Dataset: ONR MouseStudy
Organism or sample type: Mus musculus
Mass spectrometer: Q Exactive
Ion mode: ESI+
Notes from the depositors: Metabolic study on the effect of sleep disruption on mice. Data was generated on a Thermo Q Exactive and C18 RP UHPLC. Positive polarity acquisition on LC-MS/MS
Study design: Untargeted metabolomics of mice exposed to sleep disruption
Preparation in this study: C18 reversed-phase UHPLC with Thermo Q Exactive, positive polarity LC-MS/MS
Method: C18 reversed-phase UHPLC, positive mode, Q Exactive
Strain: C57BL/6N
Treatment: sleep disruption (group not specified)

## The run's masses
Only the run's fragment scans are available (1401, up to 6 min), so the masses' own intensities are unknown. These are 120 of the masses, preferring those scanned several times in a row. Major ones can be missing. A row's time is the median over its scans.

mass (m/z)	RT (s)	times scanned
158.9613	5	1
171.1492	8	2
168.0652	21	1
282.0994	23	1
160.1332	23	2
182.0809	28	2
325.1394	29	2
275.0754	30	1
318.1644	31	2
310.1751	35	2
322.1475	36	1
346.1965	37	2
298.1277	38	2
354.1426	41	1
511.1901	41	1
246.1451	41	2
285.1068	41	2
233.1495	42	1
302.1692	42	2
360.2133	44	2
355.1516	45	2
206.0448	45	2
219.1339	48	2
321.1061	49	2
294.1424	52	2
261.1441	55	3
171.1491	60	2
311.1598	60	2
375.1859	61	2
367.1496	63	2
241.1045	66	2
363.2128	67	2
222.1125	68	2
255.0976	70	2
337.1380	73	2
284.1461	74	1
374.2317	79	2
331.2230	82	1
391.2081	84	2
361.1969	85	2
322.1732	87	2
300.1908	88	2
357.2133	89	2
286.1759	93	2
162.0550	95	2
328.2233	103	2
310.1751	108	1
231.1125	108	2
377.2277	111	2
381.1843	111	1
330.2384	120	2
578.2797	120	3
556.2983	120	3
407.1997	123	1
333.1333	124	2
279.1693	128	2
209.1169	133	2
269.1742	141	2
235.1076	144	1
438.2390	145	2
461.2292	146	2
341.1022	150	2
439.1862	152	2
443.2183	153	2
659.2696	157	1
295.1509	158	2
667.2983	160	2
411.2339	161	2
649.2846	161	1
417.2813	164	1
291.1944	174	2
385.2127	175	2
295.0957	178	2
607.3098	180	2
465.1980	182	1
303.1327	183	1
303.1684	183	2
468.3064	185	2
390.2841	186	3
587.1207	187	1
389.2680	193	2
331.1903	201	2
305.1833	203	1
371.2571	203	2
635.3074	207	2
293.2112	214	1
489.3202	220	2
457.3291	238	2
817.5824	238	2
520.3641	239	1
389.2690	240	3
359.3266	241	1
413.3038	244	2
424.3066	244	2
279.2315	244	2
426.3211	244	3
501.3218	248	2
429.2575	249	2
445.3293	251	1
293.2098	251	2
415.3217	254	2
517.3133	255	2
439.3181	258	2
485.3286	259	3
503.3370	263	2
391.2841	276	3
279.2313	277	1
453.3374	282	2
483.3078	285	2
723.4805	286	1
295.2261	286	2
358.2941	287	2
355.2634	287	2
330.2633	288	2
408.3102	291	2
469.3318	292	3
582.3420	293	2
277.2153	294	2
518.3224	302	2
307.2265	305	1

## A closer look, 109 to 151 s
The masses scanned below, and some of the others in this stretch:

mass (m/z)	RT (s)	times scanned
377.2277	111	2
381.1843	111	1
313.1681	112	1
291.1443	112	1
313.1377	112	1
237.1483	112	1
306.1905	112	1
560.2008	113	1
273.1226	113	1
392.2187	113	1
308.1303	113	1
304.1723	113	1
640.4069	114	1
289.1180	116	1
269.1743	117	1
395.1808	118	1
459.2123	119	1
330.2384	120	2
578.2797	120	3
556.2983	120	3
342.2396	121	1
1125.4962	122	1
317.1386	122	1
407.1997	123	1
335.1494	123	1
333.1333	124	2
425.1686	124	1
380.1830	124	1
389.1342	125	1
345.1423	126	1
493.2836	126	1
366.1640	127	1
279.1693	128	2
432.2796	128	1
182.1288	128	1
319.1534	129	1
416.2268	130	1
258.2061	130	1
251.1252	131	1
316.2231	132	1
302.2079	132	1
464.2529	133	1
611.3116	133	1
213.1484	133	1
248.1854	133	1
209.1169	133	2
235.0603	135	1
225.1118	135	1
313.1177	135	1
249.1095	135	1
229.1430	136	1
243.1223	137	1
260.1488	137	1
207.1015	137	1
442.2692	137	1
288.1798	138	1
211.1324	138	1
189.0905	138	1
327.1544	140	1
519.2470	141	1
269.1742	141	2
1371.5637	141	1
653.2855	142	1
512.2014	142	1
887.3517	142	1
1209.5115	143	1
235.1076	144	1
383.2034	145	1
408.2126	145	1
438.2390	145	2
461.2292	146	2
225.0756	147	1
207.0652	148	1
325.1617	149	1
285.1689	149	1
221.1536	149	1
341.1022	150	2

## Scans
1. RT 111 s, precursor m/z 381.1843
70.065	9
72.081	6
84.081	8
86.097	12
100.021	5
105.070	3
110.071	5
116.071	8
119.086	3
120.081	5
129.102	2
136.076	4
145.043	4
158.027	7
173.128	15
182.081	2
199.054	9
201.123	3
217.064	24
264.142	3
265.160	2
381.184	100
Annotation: Low-mass fragments fit 129.102 C6H13N2O+, 120.081 C8H10N+, 119.086 C9H11+, 116.071 C5H10NO2+, 105.070 C8H9+, 86.097 C5H12N+, 84.081 C5H10N+, 72.081 C4H10N+, 70.065 C4H8N+. Often a marker: 120.081 (phenylalanine immonium), 86.097 (leucine or isoleucine immonium), 84.081 (lysine or pipecolate immonium); isomers are possible. Candidate ion formulas, none certain: C19H29N2O4S+, score 0.28. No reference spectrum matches.

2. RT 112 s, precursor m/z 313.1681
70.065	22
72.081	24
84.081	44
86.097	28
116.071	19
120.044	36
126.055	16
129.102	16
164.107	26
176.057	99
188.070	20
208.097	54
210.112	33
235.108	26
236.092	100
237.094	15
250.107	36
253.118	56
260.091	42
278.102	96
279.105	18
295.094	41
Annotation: Low-mass fragments fit 116.071 C5H10NO2+, 86.097 C5H12N+, 84.081 C5H10N+, 72.081 C4H10N+, 70.065 C4H8N+. Often a marker: 86.097 (leucine or isoleucine immonium), 84.081 (lysine or pipecolate immonium), 70.065 (proline immonium); isomers are possible. Formula: undetermined. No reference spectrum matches.

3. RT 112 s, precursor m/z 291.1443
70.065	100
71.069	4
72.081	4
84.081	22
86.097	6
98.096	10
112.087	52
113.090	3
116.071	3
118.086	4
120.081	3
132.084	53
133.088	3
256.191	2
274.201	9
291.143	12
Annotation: Best ion formula, uncertain: C14H19N4O3+. This spectrum alone may not be enough to confirm it. Estimated probability 0.65.
Peak formulas, by exact mass:
  291.143 C14H19N4O3+ precursor
  112.087 C5H10N3+
  98.096 C6H12N+
  86.097 C5H12N+
  84.081 C5H10N+
  72.081 C4H10N+
  70.065 C4H8N+
Chance of each structure for C14H18N4O3 [M+H]+:
  N=C(N)NCC(O)CC(=O)NC(=O)C=Cc1ccccc1 (in silico), p=0.11
  none of these, p=0.89

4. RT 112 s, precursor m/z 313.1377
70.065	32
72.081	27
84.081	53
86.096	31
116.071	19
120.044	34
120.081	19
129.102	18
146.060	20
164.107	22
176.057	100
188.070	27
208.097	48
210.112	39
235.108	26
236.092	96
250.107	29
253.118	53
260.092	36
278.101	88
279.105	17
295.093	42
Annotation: Best ion formula, uncertain: C14H21N2O6+. Estimated probability 0.76.
Peak formulas, by exact mass:
  278.101 C14H16NO5+ loss of H2O + NH3
  260.092 C14H14NO4+ loss of 2 H2O + NH3
  253.118 C12H17N2O4+ loss of C2H4O2
  250.107 C13H16NO4+ loss of CH5NO2
  236.092 C12H14NO4+ loss of C2H7NO2
  235.108 C12H15N2O3+ loss of C2H6O3
  210.112 C11H16NO3+
  208.097 C11H14NO3+
  188.070 C11H10NO2+
  164.107 C10H14NO+
  146.060 C9H8NO+
  129.102 C6H13N2O+
  120.081 C8H10N+
  120.044 C7H6NO+
  116.071 C5H10NO2+
  86.096 C5H12N+
  84.081 C5H10N+
  72.081 C4H10N+
  70.065 C4H8N+

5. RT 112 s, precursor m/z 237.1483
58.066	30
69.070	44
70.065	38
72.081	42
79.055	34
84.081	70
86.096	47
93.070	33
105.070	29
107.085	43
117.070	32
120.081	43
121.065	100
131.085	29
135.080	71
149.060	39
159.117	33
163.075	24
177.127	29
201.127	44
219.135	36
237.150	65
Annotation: Mass differences fit 2 H2O to 201.127, C2H4O2 to 177.127. Low-mass fragments fit 159.117 C12H15+, 131.085 C10H11+, 117.070 C9H9+, 107.085 C8H11+, 105.070 C8H9+, 93.070 C7H9+, 86.096 C5H12N+, 84.081 C5H10N+, 79.055 C6H7+, 72.081 C4H10N+, 70.065 C4H8N+, 69.070 C5H9+, 58.066 C3H8N+. Often a marker: 86.096 (leucine or isoleucine immonium), 84.081 (lysine or pipecolate immonium), 70.065 (proline immonium); isomers are possible. Formula: undetermined. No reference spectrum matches.

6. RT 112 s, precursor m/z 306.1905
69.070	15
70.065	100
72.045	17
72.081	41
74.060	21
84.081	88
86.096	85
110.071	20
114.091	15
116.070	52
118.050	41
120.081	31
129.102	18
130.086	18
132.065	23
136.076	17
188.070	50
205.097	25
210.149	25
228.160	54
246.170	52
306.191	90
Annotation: Likely formula C14H27NO6 ([M+H]+, ion C14H28NO6+). Estimated probability 0.83.
Peak formulas, by exact mass:
  306.191 C14H28NO6+ precursor
  246.170 C12H24NO4+ loss of C2H4O2
  228.160 C12H22NO3+ loss of C2H6O3
  210.149 C12H20NO2+
  136.076 C8H10NO+
  132.065 C5H10NO3+
  130.086 C6H12NO2+
  120.081 C8H10N+
  118.050 C4H8NO3+
  116.070 C5H10NO2+
  114.091 C6H12NO+
  86.096 C5H12N+
  84.081 C5H10N+
  74.060 C3H8NO+
  72.081 C4H10N+
  72.045 C3H6NO+
  70.065 C4H8N+
  69.070 C5H9+

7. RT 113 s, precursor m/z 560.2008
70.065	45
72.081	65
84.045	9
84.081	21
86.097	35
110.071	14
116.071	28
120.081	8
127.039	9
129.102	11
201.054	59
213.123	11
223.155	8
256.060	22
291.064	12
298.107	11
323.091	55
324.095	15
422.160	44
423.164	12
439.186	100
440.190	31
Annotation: Low-mass fragments fit 120.081 C8H10N+, 116.071 C5H10NO2+, 86.097 C5H12N+, 84.081 C5H10N+, 84.045 C4H6NO+, 72.081 C4H10N+, 70.065 C4H8N+. Often a marker: 86.097 (leucine or isoleucine immonium), 84.081 (lysine or pipecolate immonium), 70.065 (proline immonium); isomers are possible. Formula: undetermined. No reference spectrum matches.

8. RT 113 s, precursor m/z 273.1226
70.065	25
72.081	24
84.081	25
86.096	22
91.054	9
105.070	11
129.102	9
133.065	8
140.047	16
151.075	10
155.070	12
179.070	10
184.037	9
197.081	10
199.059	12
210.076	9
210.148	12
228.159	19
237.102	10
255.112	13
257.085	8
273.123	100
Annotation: Likely formula C15H16N2O3 ([M+H]+, ion C15H17N2O3+). This scan alone may not settle the call. Estimated probability 0.84.
Peak formulas, by exact mass:
  273.123 C15H17N2O3+ precursor
  255.112 C15H15N2O2+ loss of H2O
  237.102 C15H13N2O+ loss of 2 H2O
  179.070 C10H11O3+ loss of C5H6N2
  155.070 C8H11O3+
  151.075 C9H11O2+
  140.047 C7H8O3+•
  133.065 C9H9O+
  105.070 C8H9+
  91.054 C7H7+
  86.096 C5H12N+
  84.081 C5H10N+
  72.081 C4H10N+
  70.065 C4H8N+
Chance of each structure for C15H16N2O3 [M+H]+:
  4-(9H-Pyrido[3,4-b]indol-1-yl)-1,2,4-butanetriol, OCC(O)CC(O)c1nccc2c1[nH]c1ccccc12, p=0.10
  OCC(O)C(O)Cc1nccc2c1[nH]c1ccccc12 (in silico), p=0.04
  none of these, p=0.86

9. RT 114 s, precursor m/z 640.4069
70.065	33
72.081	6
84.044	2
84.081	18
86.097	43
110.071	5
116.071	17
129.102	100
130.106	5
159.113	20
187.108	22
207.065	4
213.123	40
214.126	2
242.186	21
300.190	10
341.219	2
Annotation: Composition C30H54N7O8+; not identified further. Estimated probability 0.99. Likely class: Polypeptides.
Peak formulas, by exact mass:
  242.186 C12H24N3O2+
  213.123 C10H17N2O3+
  187.108 C8H15N2O3+
  159.113 C7H15N2O2+
  129.102 C6H13N2O+
  116.071 C5H10NO2+
  110.071 C5H8N3+
  86.097 C5H12N+
  84.081 C5H10N+
  72.081 C4H10N+
  70.065 C4H8N+

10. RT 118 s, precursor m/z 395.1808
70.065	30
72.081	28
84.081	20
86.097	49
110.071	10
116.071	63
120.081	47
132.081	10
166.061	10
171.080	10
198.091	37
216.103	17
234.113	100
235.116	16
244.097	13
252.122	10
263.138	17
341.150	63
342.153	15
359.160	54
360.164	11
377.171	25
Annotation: Likely formula C19H26N2O7 ([M+H]+, ion C19H27N2O7+). Estimated probability 0.93.
Peak formulas, by exact mass:
  377.171 C19H25N2O6+ loss of H2O
  359.160 C19H23N2O5+ loss of 2 H2O
  341.150 C19H21N2O4+ loss of 3 H2O
  263.138 C14H19N2O3+
  252.122 C13H18NO4+
  244.097 C14H14NO3+
  234.113 C13H16NO3+
  216.103 C13H14NO2+
  198.091 C13H12NO+
  171.080 C12H11O+
  132.081 C9H10N+
  120.081 C8H10N+
  116.071 C5H10NO2+
  86.097 C5H12N+
  84.081 C5H10N+
  72.081 C4H10N+
  70.065 C4H8N+

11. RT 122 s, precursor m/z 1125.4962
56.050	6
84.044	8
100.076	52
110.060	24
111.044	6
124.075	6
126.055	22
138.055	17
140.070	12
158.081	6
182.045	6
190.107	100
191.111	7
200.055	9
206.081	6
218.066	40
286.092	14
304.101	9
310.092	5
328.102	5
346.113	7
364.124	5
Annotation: Low-mass fragments fit 84.044 C4H6NO+, 56.050 C3H6N+. Formula: undetermined. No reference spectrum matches.

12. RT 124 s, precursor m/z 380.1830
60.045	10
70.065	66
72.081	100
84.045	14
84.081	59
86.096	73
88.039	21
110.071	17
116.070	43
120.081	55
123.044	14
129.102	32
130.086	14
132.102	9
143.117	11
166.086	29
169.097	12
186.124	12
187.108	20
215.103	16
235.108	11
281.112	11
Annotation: Likely formula C18H25N3O6 ([M+H]+, ion C18H26N3O6+). Estimated probability 0.98.
Peak formulas, by exact mass:
  281.112 C13H17N2O5+ loss of C5H9NO
  235.108 C12H15N2O3+
  215.103 C9H15N2O4+
  187.108 C8H15N2O3+
  186.124 C8H16N3O2+
  169.097 C8H13N2O2+
  166.086 C9H12NO2+
  143.117 C7H15N2O+
  132.102 C6H14NO2+
  130.086 C6H12NO2+
  129.102 C6H13N2O+
  123.044 C7H7O2+
  120.081 C8H10N+
  116.070 C5H10NO2+
  110.071 C5H8N3+
  88.039 C3H6NO2+
  86.096 C5H12N+
  84.081 C5H10N+
  84.045 C4H6NO+
  72.081 C4H10N+
  70.065 C4H8N+
  60.045 C2H6NO+

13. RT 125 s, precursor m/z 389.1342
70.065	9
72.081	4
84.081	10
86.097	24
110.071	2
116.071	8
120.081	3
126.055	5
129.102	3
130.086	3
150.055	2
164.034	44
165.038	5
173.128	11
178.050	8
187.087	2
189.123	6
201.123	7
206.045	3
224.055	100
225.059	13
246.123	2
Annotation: Likely formula C19H20N2O7 ([M+H]+, ion C19H21N2O7+). Estimated probability 0.92.
Peak formulas, by exact mass:
  224.055 C10H10NO5+
  178.050 C9H8NO3+
  164.034 C8H6NO3+
  126.055 C6H8NO2+
  116.071 C5H10NO2+
  86.097 C5H12N+
  84.081 C5H10N+
  72.081 C4H10N+
  70.065 C4H8N+

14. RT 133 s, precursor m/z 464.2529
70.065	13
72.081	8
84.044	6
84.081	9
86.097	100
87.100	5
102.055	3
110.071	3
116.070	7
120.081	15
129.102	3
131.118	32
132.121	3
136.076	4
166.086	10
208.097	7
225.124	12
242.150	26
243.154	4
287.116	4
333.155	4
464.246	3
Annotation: Likely formula C22H33N5O6 ([M+H]+, ion C22H34N5O6+). Estimated probability 0.99.
Peak formulas, by exact mass:
  464.246 C22H34N5O6+ precursor
  242.150 C11H20N3O3+
  225.124 C11H17N2O3+
  208.097 C11H14NO3+
  166.086 C9H12NO2+
  131.118 C6H15N2O+
  120.081 C8H10N+
  116.070 C5H10NO2+
  86.097 C5H12N+
  84.081 C5H10N+
  84.044 C4H6NO+
  72.081 C4H10N+
  70.065 C4H8N+
Chance of each structure for C22H33N5O6 [M+H]+:
  CC(C)CC(N)C(=O)NC(CCC(N)=O)C(=O)NCC(=O)NC(Cc1ccccc1)C(=O)O (in silico), p=0.13
  CCC(C)C(N)C(=O)NC(CCC(N)=O)C(=O)NCC(=O)NC(Cc1ccccc1)C(=O)O (in silico), p=0.04
  none of these, p=0.83

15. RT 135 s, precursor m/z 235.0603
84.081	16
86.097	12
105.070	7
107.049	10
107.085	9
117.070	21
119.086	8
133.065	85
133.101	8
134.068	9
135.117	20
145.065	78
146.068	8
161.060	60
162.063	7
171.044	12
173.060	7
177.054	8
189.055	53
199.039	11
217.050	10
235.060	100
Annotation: Best formula C12H10O5 as [M+H]+; not identified further.
Peak formulas, by exact mass:
  235.060 C12H11O5+ precursor
  217.050 C12H9O4+ loss of H2O
  199.039 C12H7O3+ loss of 2 H2O
  189.055 C11H9O3+ loss of CH2O2
  177.054 C10H9O3+ loss of C2H2O2
  173.060 C11H9O2+ loss of CH2O3
  171.044 C11H7O2+ loss of CH2O2 + H2O
  161.060 C10H9O2+ loss of C2H2O3
  145.065 C10H9O+ loss of C2H2O4
  133.065 C9H9O+
  119.086 C9H11+
  117.070 C9H9+
  107.049 C7H7O+
  105.070 C8H9+

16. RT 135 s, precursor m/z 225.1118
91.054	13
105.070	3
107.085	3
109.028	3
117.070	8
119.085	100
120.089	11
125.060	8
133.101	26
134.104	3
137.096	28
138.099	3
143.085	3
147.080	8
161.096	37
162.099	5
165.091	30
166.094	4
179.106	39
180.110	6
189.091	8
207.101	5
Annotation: Composition C12H17O4+; not identified further. Estimated probability 1.00.
Peak formulas, by exact mass:
  207.101 C12H15O3+ loss of H2O
  189.091 C12H13O2+ loss of 2 H2O
  179.106 C11H15O2+ loss of CH2O2
  165.091 C10H13O2+ loss of C2H4O2
  161.096 C11H13O+ loss of CH2O2 + H2O
  147.080 C10H11O+ loss of C2H6O3
  137.096 C9H13O+ loss of C3H4O3
  133.101 C10H13+ loss of C2H4O4
  125.060 C7H9O2+
  119.085 C9H11+
  117.070 C9H9+
  91.054 C7H7+

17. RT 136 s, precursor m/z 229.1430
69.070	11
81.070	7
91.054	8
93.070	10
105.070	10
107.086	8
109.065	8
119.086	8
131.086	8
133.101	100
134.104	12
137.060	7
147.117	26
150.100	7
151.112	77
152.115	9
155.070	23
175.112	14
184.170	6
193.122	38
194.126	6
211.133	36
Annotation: Likely formula C12H20O4 ([M+H]+, ion C12H21O4+). Estimated probability 0.94.
Peak formulas, by exact mass:
  211.133 C12H19O3+ loss of H2O
  193.122 C12H17O2+ loss of 2 H2O
  175.112 C12H15O+ loss of 3 H2O
  155.070 C8H11O3+ loss of C4H10O
  151.112 C10H15O+ loss of C2H6O3
  147.117 C11H15+
  133.101 C10H13+
  131.086 C10H11+
  119.086 C9H11+
  109.065 C7H9O+
  107.086 C8H11+
  105.070 C8H9+
  93.070 C7H9+
  91.054 C7H7+
  81.070 C6H9+
  69.070 C5H9+
Chance of each structure for C12H20O4 [M+H]+:
  11-hydroxy-9,10-dihydrojasmonic acid, CC(O)CCCC1C(=O)CCC1CC(=O)O, p=0.09
  12-hydroxy-9,10-dihydrojasmonic acid, O=C(O)CC1CCC(=O)C1CCCCCO, p=0.06
  CCC(O)CCC1C(=O)CCC1CC(=O)O (in silico), p=0.03
  none of these, p=0.82

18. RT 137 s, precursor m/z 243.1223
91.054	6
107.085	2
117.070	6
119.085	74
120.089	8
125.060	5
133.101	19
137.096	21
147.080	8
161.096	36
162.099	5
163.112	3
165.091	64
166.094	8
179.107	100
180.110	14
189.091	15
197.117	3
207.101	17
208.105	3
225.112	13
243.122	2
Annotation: Composition C12H19O5+; not identified further. Estimated probability 1.00.
Peak formulas, by exact mass:
  243.122 C12H19O5+ precursor
  225.112 C12H17O4+ loss of H2O
  207.101 C12H15O3+ loss of 2 H2O
  189.091 C12H13O2+ loss of 3 H2O
  179.107 C11H15O2+ loss of CH2O2 + H2O
  165.091 C10H13O2+ loss of C2H6O3
  161.096 C11H13O+
  147.080 C10H11O+
  137.096 C9H13O+
  133.101 C10H13+
  125.060 C7H9O2+
  119.085 C9H11+
  117.070 C9H9+
  91.054 C7H7+

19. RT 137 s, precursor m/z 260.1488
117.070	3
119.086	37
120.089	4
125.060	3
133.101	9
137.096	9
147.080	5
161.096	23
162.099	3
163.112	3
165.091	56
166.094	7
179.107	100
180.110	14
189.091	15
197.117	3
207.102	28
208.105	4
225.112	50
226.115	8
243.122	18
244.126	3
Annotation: Likely formula C12H18O5 ([M+NH4]+, ion C12H22NO5+). Estimated probability 0.98.
Peak formulas, by exact mass:
  243.122 C12H19O5+ loss of NH3
  225.112 C12H17O4+ loss of H2O + NH3
  207.102 C12H15O3+ loss of 2 H2O + NH3
  189.091 C12H13O2+
  179.107 C11H15O2+
  165.091 C10H13O2+
  161.096 C11H13O+
  147.080 C10H11O+
  137.096 C9H13O+
  133.101 C10H13+
  119.086 C9H11+

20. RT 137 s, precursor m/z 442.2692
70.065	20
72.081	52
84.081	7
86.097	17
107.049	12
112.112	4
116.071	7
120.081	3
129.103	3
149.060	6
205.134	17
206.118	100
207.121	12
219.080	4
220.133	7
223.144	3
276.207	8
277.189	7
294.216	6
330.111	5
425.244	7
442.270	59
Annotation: Likely formula C25H35N3O4 ([M+H]+, ion C25H36N3O4+). Estimated probability 0.95.
Peak formulas, by exact mass:
  442.270 C25H36N3O4+ precursor
  425.244 C25H33N2O4+ loss of NH3
  294.216 C16H28N3O2+
  276.207 C16H26N3O+
  220.133 C13H18NO2+
  219.080 C16H11O+
  206.118 C12H16NO2+
  205.134 C12H17N2O+
  149.060 C9H9O2+
  116.071 C5H10NO2+
  107.049 C7H7O+
  86.097 C5H12N+
  84.081 C5H10N+
  72.081 C4H10N+
  70.065 C4H8N+
Chance of each structure for C25H35N3O4 [M+H]+:
  NCCCCN(CCCNC(=O)CCc1ccc(O)cc1)C(=O)CCc1ccc(O)cc1 (in silico), p=0.17
  O=C(CCc1ccc(O)cc1)NCCCCNCCCNC(=O)CCc1ccc(O)cc1 (in silico), p=0.03
  none of these, p=0.80

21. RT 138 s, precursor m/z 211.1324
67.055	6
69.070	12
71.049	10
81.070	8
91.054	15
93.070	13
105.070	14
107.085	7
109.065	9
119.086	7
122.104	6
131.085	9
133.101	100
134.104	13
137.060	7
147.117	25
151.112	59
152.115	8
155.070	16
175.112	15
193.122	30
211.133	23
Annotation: Comes out with scan 17, and the two masses fit one molecule, C12H20O4, as [M+H]+ there and [M+H-H2O]+ here. Going by this scan only: C12H18O3, seen as [M+H]+. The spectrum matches Jasmonic acid, CCC=CCC1C(=O)CCC1CC(=O)O (MSI level 2).
Peak formulas, by exact mass:
  211.133 C12H19O3+ precursor
  193.122 C12H17O2+ loss of H2O
  175.112 C12H15O+ loss of 2 H2O
  155.070 C8H11O3+ (piece *CC1C(=O)CCC1CC(=O)O)
  151.112 C10H15O+ (piece *C1CCC(=O)C1CC=CCC)
  147.117 C11H15+ loss of CH2O2 + H2O
  137.060 C8H9O2+ loss of C4H10O
  133.101 C10H13+ loss of C2H6O3
  131.085 C10H11+
  119.086 C9H11+ loss of C3H8O3
  109.065 C7H9O+
  107.085 C8H11+
  105.070 C8H9+
  93.070 C7H9+
  91.054 C7H7+
  81.070 C6H9+
  71.049 C4H7O+
  69.070 C5H9+ (piece *CC=CCC)
  67.055 C5H7+

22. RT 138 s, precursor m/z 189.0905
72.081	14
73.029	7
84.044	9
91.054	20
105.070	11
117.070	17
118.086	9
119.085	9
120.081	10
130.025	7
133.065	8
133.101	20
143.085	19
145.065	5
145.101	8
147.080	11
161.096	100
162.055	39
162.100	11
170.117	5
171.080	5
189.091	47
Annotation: Composition C12H13O2+; not identified further. Estimated probability 1.00.
Peak formulas, by exact mass:
  189.091 C12H13O2+ precursor
  171.080 C12H11O+ loss of H2O
  161.096 C11H13O+ loss of CO
  147.080 C10H11O+ loss of C2H2O
  145.101 C11H13+ loss of CO2
  145.065 C10H9O+ loss of C2H4O
  143.085 C11H11+ loss of CH2O2
  133.101 C10H13+ loss of C2O2
  133.065 C9H9O+ loss of C3H4O
  119.085 C9H11+ loss of C3H2O2
  117.070 C9H9+ loss of C3H4O2
  105.070 C8H9+ loss of C4H4O2
  91.054 C7H7+ loss of C5H6O2
  73.029 C3H5O2+
Chance of each structure for C12H14O3 [M+H-H2O]+:
  7-(5-oxocyclopenten-1-yl)hept-5-ynoic acid, O=C(O)CCCC#CCC1=CCCC1=O, p=0.07
  9-butylidene-8,10-dioxatricyclo[4.3.1.01,6]dec-4-en-7-one, CCCC=C1OC(=O)C23C=CCCC12O3, p=0.03
  none of these, p=0.90

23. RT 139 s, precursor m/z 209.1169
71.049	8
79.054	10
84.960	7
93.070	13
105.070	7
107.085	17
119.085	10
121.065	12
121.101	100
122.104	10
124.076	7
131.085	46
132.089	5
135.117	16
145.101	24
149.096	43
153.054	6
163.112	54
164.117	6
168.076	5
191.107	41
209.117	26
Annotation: Composition C12H17O3+; not identified further. Estimated probability 1.00.
Peak formulas, by exact mass:
  209.117 C12H17O3+ precursor
  191.107 C12H15O2+ loss of H2O
  163.112 C11H15O+ loss of CH2O2
  153.054 C8H9O3+ loss of C4H8
  149.096 C10H13O+ loss of C2H4O2
  145.101 C11H13+ loss of CH2O2 + H2O
  135.117 C10H15+ loss of C2H2O3
  131.085 C10H11+ loss of C2H6O3
  121.101 C9H13+ loss of C3H4O3
  121.065 C8H9O+ loss of C4H8O2
  119.085 C9H11+ loss of C3H6O3
  107.085 C8H11+
  105.070 C8H9+
  93.070 C7H9+
  79.054 C6H7+
  71.049 C4H7O+

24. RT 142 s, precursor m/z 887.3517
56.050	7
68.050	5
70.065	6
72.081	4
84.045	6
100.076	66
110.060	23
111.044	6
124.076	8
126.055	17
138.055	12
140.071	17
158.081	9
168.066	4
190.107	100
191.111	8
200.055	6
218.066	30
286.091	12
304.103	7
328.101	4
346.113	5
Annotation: Low-mass fragments fit 138.055 C7H8NO2+, 84.045 C4H6NO+, 70.065 C4H8N+, 56.050 C3H6N+. Formula: undetermined. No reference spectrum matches.

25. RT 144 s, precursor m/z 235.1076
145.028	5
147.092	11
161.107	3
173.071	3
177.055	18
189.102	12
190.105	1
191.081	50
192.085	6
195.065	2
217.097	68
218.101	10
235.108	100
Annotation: Composition C12H15N2O3+; not identified further. Estimated probability 1.00.
Peak formulas, by exact mass:
  235.108 C12H15N2O3+ precursor
  217.097 C12H13N2O2+ loss of H2O
  191.081 C10H11N2O2+ loss of C2H4O
  189.102 C11H13N2O+ loss of CH2O2
  177.055 C10H9O3+ loss of C2H6N2
  173.071 C10H9N2O+ loss of C2H6O2
  161.107 C10H13N2+ loss of C2H2O3
  147.092 C9H11N2+ loss of C3H4O3
  145.028 C9H5O2+ loss of C3H10N2O

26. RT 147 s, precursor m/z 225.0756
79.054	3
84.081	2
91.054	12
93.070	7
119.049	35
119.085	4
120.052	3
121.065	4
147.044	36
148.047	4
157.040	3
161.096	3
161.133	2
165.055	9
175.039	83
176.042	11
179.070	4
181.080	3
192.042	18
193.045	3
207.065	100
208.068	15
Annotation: C11H12O5, seen as [M+H]+. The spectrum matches Sinapic acid, COc1cc(C=CC(=O)O)cc(OC)c1O (MSI level 2).
Peak formulas, by exact mass:
  207.065 C11H11O4+ loss of H2O
  192.042 C10H8O4+•
  179.070 C10H11O3+ loss of CH2O2
  175.039 C10H7O3+
  165.055 C9H9O3+ loss of C2H4O2
  147.044 C9H7O2+ coumaroyl acylium
  119.049 C8H7O+
  93.070 C7H9+
  91.054 C7H7+ benzyl/tropylium

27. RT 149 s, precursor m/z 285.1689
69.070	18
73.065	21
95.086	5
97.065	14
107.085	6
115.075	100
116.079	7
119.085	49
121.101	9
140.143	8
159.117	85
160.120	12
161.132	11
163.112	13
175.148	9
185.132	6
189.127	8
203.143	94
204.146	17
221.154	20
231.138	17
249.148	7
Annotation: Composition C15H25O5+; not identified further. Estimated probability 0.99.
Peak formulas, by exact mass:
  249.148 C15H21O3+ loss of 2 H2O
  231.138 C15H19O2+ loss of 3 H2O
  221.154 C14H21O2+ loss of CH2O2 + H2O
  203.143 C14H19O+
  189.127 C13H17O+
  185.132 C14H17+
  175.148 C13H19+
  163.112 C11H15O+
  161.132 C12H17+
  159.117 C12H15+
  121.101 C9H13+
  119.085 C9H11+
  115.075 C6H11O2+
  107.085 C8H11+
  97.065 C6H9O+
  95.086 C7H11+
  73.065 C4H9O+
  69.070 C5H9+

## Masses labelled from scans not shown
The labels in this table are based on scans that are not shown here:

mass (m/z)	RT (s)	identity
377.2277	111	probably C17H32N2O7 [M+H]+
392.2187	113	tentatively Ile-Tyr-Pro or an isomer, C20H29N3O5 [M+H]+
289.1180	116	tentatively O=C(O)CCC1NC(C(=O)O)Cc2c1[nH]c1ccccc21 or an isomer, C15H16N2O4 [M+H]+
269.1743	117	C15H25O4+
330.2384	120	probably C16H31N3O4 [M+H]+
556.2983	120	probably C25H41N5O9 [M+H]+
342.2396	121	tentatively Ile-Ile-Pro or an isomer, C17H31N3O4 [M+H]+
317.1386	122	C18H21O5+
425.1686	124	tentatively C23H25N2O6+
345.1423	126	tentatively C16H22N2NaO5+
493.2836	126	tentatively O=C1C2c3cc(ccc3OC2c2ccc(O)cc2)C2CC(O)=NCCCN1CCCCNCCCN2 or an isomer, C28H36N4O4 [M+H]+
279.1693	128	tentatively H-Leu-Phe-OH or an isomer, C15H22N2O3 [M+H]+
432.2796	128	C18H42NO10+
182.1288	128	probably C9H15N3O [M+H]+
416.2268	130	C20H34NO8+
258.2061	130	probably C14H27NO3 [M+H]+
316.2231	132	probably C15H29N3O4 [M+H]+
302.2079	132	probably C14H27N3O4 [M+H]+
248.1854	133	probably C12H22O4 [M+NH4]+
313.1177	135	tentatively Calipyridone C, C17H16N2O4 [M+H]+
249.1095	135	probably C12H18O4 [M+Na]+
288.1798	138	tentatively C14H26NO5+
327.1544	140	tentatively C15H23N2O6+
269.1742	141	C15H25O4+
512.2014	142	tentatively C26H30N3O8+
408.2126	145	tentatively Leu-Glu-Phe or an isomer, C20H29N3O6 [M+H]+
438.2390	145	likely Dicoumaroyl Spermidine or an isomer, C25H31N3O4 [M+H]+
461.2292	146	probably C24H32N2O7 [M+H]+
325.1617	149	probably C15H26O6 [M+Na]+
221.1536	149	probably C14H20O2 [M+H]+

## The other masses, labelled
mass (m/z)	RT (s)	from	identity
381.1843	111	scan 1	unassigned
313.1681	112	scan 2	unassigned
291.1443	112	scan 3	tentatively C14H19N4O3+
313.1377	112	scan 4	tentatively C14H21N2O6+
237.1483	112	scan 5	unassigned
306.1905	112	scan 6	probably C14H27NO6 [M+H]+
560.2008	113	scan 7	unassigned
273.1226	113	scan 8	probably C15H16N2O3 [M+H]+
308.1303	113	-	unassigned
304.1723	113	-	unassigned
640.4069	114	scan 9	C30H54N7O8+
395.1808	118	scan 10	probably C19H26N2O7 [M+H]+
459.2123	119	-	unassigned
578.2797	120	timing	probably [M+Na]+ of the molecule that gives 556.2983 (C25H41N5O9)
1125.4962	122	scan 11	unassigned
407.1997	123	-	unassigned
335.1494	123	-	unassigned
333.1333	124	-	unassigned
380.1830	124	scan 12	probably C18H25N3O6 [M+H]+
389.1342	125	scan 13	probably C19H20N2O7 [M+H]+
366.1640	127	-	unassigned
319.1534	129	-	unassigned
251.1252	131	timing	probably [M+Na]+ of the molecule that gives 229.1430 (C12H20O4)
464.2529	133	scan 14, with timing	probably C22H33N5O6 [M+H]+, though it may just be [M+Na]+ of the molecule that gives 442.2692 (C25H35N3O4)
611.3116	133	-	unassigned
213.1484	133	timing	probably [M+H-H2O]+ of the molecule that gives 248.1854 (C12H22O4)
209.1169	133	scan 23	C12H17O3+
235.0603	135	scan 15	probably C12H10O5 [M+H]+
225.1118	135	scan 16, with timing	probably [M+H-H2O]+ of the molecule that gives 260.1488 (C12H18O5)
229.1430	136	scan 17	probably C12H20O4 [M+H]+
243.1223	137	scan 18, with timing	probably [M+H]+ of the molecule that gives 260.1488 (C12H18O5)
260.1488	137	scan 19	probably C12H18O5 [M+NH4]+
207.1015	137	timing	probably [M+H-2H2O]+ of the molecule that gives 260.1488 (C12H18O5)
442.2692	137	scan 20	probably C25H35N3O4 [M+H]+
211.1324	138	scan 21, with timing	putatively Jasmonic acid, C12H18O3 [M+H]+, though it may just be [M+H-H2O]+ of the molecule that gives 229.1430 (C12H20O4)
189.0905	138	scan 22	C12H13O2+
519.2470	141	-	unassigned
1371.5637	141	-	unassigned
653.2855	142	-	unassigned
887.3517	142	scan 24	unassigned
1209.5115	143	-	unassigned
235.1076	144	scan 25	C12H15N2O3+
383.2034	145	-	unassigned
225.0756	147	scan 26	putatively Sinapic acid, C11H12O5 [M+H]+
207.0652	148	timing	probably [M+H-H2O]+ of the molecule that gives 225.0756 (putatively Sinapic acid)
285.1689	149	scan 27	C15H25O5+
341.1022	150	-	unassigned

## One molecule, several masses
- At 120 s, 2 masses probably come from one molecule, C25H41N5O9: 556.2983 [M+H]+ and 578.2797 [M+Na]+.
- At 133 s, 2 masses probably come from one molecule, C12H22O4: 248.1854 [M+NH4]+ and 213.1484 [M+H-H2O]+.
- At 136 s, 2 masses probably come from one molecule, C12H20O4: 229.1430 [M+H]+ and 251.1252 [M+Na]+.
- At 137 s, 4 masses probably come from one molecule, C12H18O5: 260.1488 [M+NH4]+, 243.1223 [M+H]+, 225.1118 [M+H-H2O]+ and 207.1015 [M+H-2H2O]+.
- At 147 s, 2 masses probably come from one molecule, putatively Sinapic acid (C11H12O5): 225.0756 [M+H]+ and 207.0652 [M+H-H2O]+.